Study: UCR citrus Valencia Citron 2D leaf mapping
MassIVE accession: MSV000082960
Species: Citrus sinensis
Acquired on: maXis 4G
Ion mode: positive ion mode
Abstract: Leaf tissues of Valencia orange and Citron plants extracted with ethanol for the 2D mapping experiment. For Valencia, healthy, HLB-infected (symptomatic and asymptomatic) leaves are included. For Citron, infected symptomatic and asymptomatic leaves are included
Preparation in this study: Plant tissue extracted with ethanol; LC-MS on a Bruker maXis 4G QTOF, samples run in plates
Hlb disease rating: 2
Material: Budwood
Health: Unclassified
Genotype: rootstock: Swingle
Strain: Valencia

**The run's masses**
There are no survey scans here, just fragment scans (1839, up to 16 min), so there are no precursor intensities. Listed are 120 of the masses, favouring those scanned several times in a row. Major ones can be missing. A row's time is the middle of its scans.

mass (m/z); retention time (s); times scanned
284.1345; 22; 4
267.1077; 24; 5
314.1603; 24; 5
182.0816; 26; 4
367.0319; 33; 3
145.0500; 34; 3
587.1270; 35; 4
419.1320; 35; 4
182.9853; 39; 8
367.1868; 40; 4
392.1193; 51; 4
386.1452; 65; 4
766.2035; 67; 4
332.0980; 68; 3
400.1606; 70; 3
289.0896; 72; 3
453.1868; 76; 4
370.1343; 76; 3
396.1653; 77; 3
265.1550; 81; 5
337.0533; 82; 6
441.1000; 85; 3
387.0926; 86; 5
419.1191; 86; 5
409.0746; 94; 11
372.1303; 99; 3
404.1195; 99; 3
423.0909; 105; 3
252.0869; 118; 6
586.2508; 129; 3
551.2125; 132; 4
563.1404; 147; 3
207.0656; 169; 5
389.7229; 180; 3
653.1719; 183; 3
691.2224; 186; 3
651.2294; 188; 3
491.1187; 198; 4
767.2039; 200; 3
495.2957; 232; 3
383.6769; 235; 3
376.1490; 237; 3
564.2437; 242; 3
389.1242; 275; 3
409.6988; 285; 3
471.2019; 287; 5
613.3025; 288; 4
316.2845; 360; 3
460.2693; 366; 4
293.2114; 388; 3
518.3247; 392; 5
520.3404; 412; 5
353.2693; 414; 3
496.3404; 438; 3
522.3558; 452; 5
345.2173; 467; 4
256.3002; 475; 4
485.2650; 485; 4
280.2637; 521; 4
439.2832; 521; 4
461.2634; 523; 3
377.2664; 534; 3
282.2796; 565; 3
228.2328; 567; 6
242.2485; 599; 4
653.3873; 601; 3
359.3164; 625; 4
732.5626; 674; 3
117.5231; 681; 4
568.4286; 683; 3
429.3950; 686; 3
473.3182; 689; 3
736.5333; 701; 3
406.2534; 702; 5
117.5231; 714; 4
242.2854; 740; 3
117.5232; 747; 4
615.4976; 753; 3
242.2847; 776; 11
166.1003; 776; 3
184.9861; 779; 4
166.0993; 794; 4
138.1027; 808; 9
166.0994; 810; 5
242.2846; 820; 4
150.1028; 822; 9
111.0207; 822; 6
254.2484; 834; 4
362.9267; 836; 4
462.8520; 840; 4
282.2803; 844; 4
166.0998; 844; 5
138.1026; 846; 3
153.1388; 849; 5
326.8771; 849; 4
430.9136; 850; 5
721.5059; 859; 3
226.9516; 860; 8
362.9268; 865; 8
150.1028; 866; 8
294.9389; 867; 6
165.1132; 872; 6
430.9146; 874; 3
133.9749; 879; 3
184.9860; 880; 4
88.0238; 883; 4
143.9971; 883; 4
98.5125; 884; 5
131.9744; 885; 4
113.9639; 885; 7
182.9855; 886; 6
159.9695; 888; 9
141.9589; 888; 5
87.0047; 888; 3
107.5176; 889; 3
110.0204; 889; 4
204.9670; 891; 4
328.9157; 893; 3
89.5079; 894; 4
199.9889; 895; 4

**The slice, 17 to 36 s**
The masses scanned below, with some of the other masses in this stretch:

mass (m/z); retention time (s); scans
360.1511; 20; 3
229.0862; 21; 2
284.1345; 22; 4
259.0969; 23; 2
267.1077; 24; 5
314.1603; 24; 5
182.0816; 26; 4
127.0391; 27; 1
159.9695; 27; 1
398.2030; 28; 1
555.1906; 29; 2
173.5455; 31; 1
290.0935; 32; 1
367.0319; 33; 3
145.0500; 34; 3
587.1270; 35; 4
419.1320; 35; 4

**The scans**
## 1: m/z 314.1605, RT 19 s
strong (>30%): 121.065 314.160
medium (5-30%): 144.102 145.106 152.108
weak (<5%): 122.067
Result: Ion C15H24NO6+, likely [M+H]+ of C15H23NO6; structure open. Confidence 0.96.
Possible structures for C15H23NO6 [M+H]+ (probability): CNCCc1ccc(OC2OC(CO)C(O)C(O)C2O)cc1 (in silico): 23% | something else: 77%
Peak assignments: 121.065 = C8H9O+ | 144.102 = C7H14NO2+ | 314.160 = precursor

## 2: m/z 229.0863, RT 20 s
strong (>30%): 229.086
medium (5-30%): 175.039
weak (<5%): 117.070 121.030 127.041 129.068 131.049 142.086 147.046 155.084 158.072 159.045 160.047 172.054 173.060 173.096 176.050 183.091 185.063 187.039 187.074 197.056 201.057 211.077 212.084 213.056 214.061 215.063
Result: Ion formula C14H13O3+; adduct and structure open. Confidence 1.00. Likely class: Coumarins and derivatives.
Possible structures (probability): Marmesin, CC(C)(O)C1Cc2cc3ccc(=O)oc3cc2O1 as [M+H-H2O]+: 26% | angenomalin, C=C(C)C1Cc2c(ccc3ccc(=O)oc23)O1 as [M+H]+: 19% | 2-prop-1-en-2-yl-2,3-dihydrofuro[2,3-g]chromen-6-one, C=C(C)C1Cc2cc3oc(=O)ccc3cc2O1 as [M+H]+: 17% | something else: 38%
Peak assignments: 117.070 = C9H9+ | 131.049 = C9H7O+ | 173.060 = C11H9O2+ | 173.096 = C12H13O+ | 175.039 = C10H7O3+ | 187.039 = C11H7O3+ | 213.056 = C13H9O3+ | 229.086 = precursor

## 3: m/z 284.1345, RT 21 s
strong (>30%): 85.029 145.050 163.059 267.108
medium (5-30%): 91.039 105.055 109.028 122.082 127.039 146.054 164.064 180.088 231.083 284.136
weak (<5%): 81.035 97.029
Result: Ion C10H22NO8+, likely [M+NH4]+ of C10H18O8; structure open. Confidence 0.97.
Peak assignments: 85.029 = C4H5O2+ | 91.039 = C3H7O3+ | 97.029 = C5H5O2+ | 105.055 = C4H9O3+ | 109.028 = C6H5O2+ | 127.039 = C6H7O3+ | 145.050 = C6H9O4+ | 163.059 = C6H11O5+ | 267.108 = C10H19O8+ | 284.136 = precursor

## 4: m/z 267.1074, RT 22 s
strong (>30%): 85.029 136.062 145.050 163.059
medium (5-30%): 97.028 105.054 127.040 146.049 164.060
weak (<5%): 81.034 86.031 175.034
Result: Appears at about the same time as scan 3, and the two masses fit one molecule, C10H18O8, as [M+NH4]+ there and [M+H]+ here. That would make the ion C10H19O8+.
Peak assignments: 81.034 = C5H5O+ | 85.029 = C4H5O2+ | 97.028 = C5H5O2+ | 105.054 = C4H9O3+ | 127.040 = C6H7O3+ | 145.050 = C6H9O4+

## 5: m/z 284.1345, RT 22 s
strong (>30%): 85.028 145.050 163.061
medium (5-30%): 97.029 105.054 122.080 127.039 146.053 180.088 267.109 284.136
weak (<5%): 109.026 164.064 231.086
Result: Ion C10H22NO8+, likely [M+NH4]+ of C10H18O8; structure open. Confidence 0.98.
Peak assignments: 85.028 = C4H5O2+ | 97.029 = C5H5O2+ | 105.054 = C4H9O3+ | 127.039 = C6H7O3+ | 145.050 = C6H9O4+ | 163.061 = C6H11O5+ | 231.086 = C10H15O6+ | 284.136 = precursor

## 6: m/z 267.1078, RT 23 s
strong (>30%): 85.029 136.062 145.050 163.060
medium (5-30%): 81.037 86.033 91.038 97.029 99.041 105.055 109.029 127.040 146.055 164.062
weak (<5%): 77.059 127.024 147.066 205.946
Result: Elutes with scan 3, and together they fit one molecule, C10H18O8, as [M+NH4]+ there and [M+H]+ here. So this ion is probably C10H19O8+.
Peak assignments: 85.029 = C4H5O2+ | 97.029 = C5H5O2+ | 105.055 = C4H9O3+ | 109.029 = C6H5O2+ | 127.040 = C6H7O3+ | 145.050 = C6H9O4+ | 147.066 = C6H11O4+ | 163.060 = C6H11O5+

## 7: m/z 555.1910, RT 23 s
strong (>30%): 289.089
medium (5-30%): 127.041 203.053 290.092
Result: Tentative composition C20H36NaO16+. Confidence 0.78.
Peak assignments: 203.053 = C6H12NaO6+ | 289.089 = C10H18NaO8+

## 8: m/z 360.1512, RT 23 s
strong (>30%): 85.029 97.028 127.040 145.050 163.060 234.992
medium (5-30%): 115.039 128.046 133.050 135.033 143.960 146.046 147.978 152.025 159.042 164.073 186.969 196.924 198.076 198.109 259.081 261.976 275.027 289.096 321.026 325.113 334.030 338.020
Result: Tentative composition C12H26NO11+. Confidence 0.68.
Peak assignments: 85.029 = C4H5O2+ | 97.028 = C5H5O2+ | 115.039 = C5H7O3+ | 127.040 = C6H7O3+ | 133.050 = C5H9O4+ | 145.050 = C6H9O4+ | 163.060 = C6H11O5+ | 198.076 = C9H12NO4+ | 259.081 = C11H15O7+ | 325.113 = C12H21O10+

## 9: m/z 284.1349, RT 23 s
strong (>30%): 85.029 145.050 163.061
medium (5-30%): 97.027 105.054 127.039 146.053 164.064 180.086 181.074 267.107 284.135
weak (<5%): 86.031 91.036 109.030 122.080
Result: Ion C10H22NO8+, likely [M+NH4]+ of C10H18O8; structure open. Confidence 0.97.
Peak assignments: 85.029 = C4H5O2+ | 105.054 = C4H9O3+ | 127.039 = C6H7O3+ | 145.050 = C6H9O4+ | 163.061 = C6H11O5+ | 180.086 = C6H14NO5+ | 267.107 = C10H19O8+ | 284.135 = precursor

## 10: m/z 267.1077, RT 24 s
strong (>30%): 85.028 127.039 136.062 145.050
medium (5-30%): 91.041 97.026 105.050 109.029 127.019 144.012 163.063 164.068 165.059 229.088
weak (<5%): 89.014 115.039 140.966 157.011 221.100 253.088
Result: Appears at about the same time as scan 3, and together they fit one molecule, C10H18O8, as [M+NH4]+ there and [M+H]+ here. So this ion is probably C10H19O8+.
Peak assignments: 85.028 = C4H5O2+ | 109.029 = C6H5O2+ | 115.039 = C5H7O3+ | 127.039 = C6H7O3+ | 145.050 = C6H9O4+

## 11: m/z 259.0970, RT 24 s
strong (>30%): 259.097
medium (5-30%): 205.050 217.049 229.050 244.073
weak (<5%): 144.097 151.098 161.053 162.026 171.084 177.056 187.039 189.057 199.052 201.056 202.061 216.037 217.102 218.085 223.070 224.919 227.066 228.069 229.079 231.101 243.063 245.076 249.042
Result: Ion formula C15H15O4+; adduct and structure open. Confidence 1.00.
Peak assignments: 177.056 = C10H9O3+ | 187.039 = C11H7O3+ | 201.056 = C12H9O3+ | 205.050 = C11H9O4+ | 217.049 = C12H9O4+ | 229.050 = C13H9O4+ | 244.073 = C14H12O4+• | 259.097 = precursor

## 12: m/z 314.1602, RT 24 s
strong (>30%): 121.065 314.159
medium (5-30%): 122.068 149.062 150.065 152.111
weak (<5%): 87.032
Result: Ion formula C15H24NO6+; adduct and structure open. A better scan would help confirm this. Confidence 0.95.
Peak assignments: 121.065 = C8H9O+ | 314.159 = precursor

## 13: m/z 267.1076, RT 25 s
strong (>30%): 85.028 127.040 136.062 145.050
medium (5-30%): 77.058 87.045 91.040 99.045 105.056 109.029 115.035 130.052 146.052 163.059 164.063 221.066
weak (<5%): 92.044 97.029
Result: Comes out with scan 3, and the two masses fit one molecule, C10H18O8, as [M+NH4]+ there and [M+H]+ here. That would make the ion C10H19O8+.
Peak assignments: 85.028 = C4H5O2+ | 87.045 = C4H7O2+ | 91.040 = C3H7O3+ | 97.029 = C5H5O2+ | 109.029 = C6H5O2+ | 145.050 = C6H9O4+ | 221.066 = C8H13O7+

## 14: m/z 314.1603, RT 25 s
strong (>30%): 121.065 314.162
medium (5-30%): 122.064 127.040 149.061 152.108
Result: Tentative composition C15H24NO6+. A better scan would help confirm this. Confidence 0.77.
Peak assignments: 121.065 = C8H9O+ | 149.061 = C9H9O2+ | 152.108 = C9H14NO+ | 314.162 = precursor

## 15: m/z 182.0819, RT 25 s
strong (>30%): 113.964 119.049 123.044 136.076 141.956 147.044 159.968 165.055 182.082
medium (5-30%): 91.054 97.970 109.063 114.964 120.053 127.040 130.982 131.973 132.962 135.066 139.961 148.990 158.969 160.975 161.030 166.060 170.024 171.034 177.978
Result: Ion formula C9H12NO3+; adduct and structure open. A better scan would help confirm this.

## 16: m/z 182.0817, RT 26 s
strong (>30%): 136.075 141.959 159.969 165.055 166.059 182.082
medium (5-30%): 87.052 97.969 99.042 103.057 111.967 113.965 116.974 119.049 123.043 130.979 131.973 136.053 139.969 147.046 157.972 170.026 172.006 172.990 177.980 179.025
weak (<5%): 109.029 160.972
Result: C9H11NO3, seen as [M+H]+; assigned to Tyrosine, NC(Cc1ccc(O)cc1)C(=O)O.

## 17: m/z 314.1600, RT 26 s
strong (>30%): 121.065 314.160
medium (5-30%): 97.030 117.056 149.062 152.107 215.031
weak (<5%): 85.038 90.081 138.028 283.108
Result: Tentative composition C15H24NO6+. A better scan would help confirm this. Confidence 0.77.
Peak assignments: 121.065 = C8H9O+ | 152.107 = C9H14NO+ | 314.160 = precursor

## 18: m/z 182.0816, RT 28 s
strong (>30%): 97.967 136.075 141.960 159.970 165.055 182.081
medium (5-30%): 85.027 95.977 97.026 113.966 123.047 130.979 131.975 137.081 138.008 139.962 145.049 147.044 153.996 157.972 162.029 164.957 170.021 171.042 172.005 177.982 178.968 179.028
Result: Ion formula C9H12NO3+; adduct and structure open. A better scan would help confirm this. Much of the strong signal is not assigned to this ion.

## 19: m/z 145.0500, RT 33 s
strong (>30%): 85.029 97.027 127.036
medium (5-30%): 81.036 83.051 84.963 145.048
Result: Tentative composition C6H9O4+. A better scan would help confirm this.

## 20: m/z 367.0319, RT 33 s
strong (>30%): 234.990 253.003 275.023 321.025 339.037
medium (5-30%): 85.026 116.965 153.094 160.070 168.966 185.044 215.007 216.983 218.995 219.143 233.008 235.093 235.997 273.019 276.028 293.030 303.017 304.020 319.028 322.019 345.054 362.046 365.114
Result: Precursor loses CO to 339.037, CH4S to 319.028, CH2O2 + H2O to 303.017, C5H8O4 to 234.990. Formula: undetermined. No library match.

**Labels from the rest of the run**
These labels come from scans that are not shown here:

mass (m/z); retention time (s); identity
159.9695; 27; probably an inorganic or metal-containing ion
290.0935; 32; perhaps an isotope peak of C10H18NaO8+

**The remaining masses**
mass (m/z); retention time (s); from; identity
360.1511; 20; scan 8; tentatively C12H26NO11+
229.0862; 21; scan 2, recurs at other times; C14H13O3+ (perhaps background, or a peak's tail)
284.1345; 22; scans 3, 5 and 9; probably C10H18O8 [M+NH4]+
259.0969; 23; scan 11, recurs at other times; C15H15O4+ (perhaps background, or a peak's tail)
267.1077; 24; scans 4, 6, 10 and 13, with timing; probably [M+H]+ of the molecule that gives 284.1345 (C10H18O8)
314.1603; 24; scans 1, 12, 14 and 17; probably C15H23NO6 [M+H]+
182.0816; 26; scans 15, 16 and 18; likely Tyrosine, C9H11NO3 [M+H]+
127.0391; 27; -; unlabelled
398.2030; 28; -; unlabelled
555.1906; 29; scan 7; tentatively C20H36NaO16+
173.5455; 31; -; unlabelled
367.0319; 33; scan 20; unlabelled
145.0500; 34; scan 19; tentatively C6H9O4+
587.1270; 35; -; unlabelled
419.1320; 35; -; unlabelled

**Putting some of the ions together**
- At 22 s, 2 masses probably come from one molecule, C10H18O8: 284.1345 [M+NH4]+ and 267.1077 [M+H]+.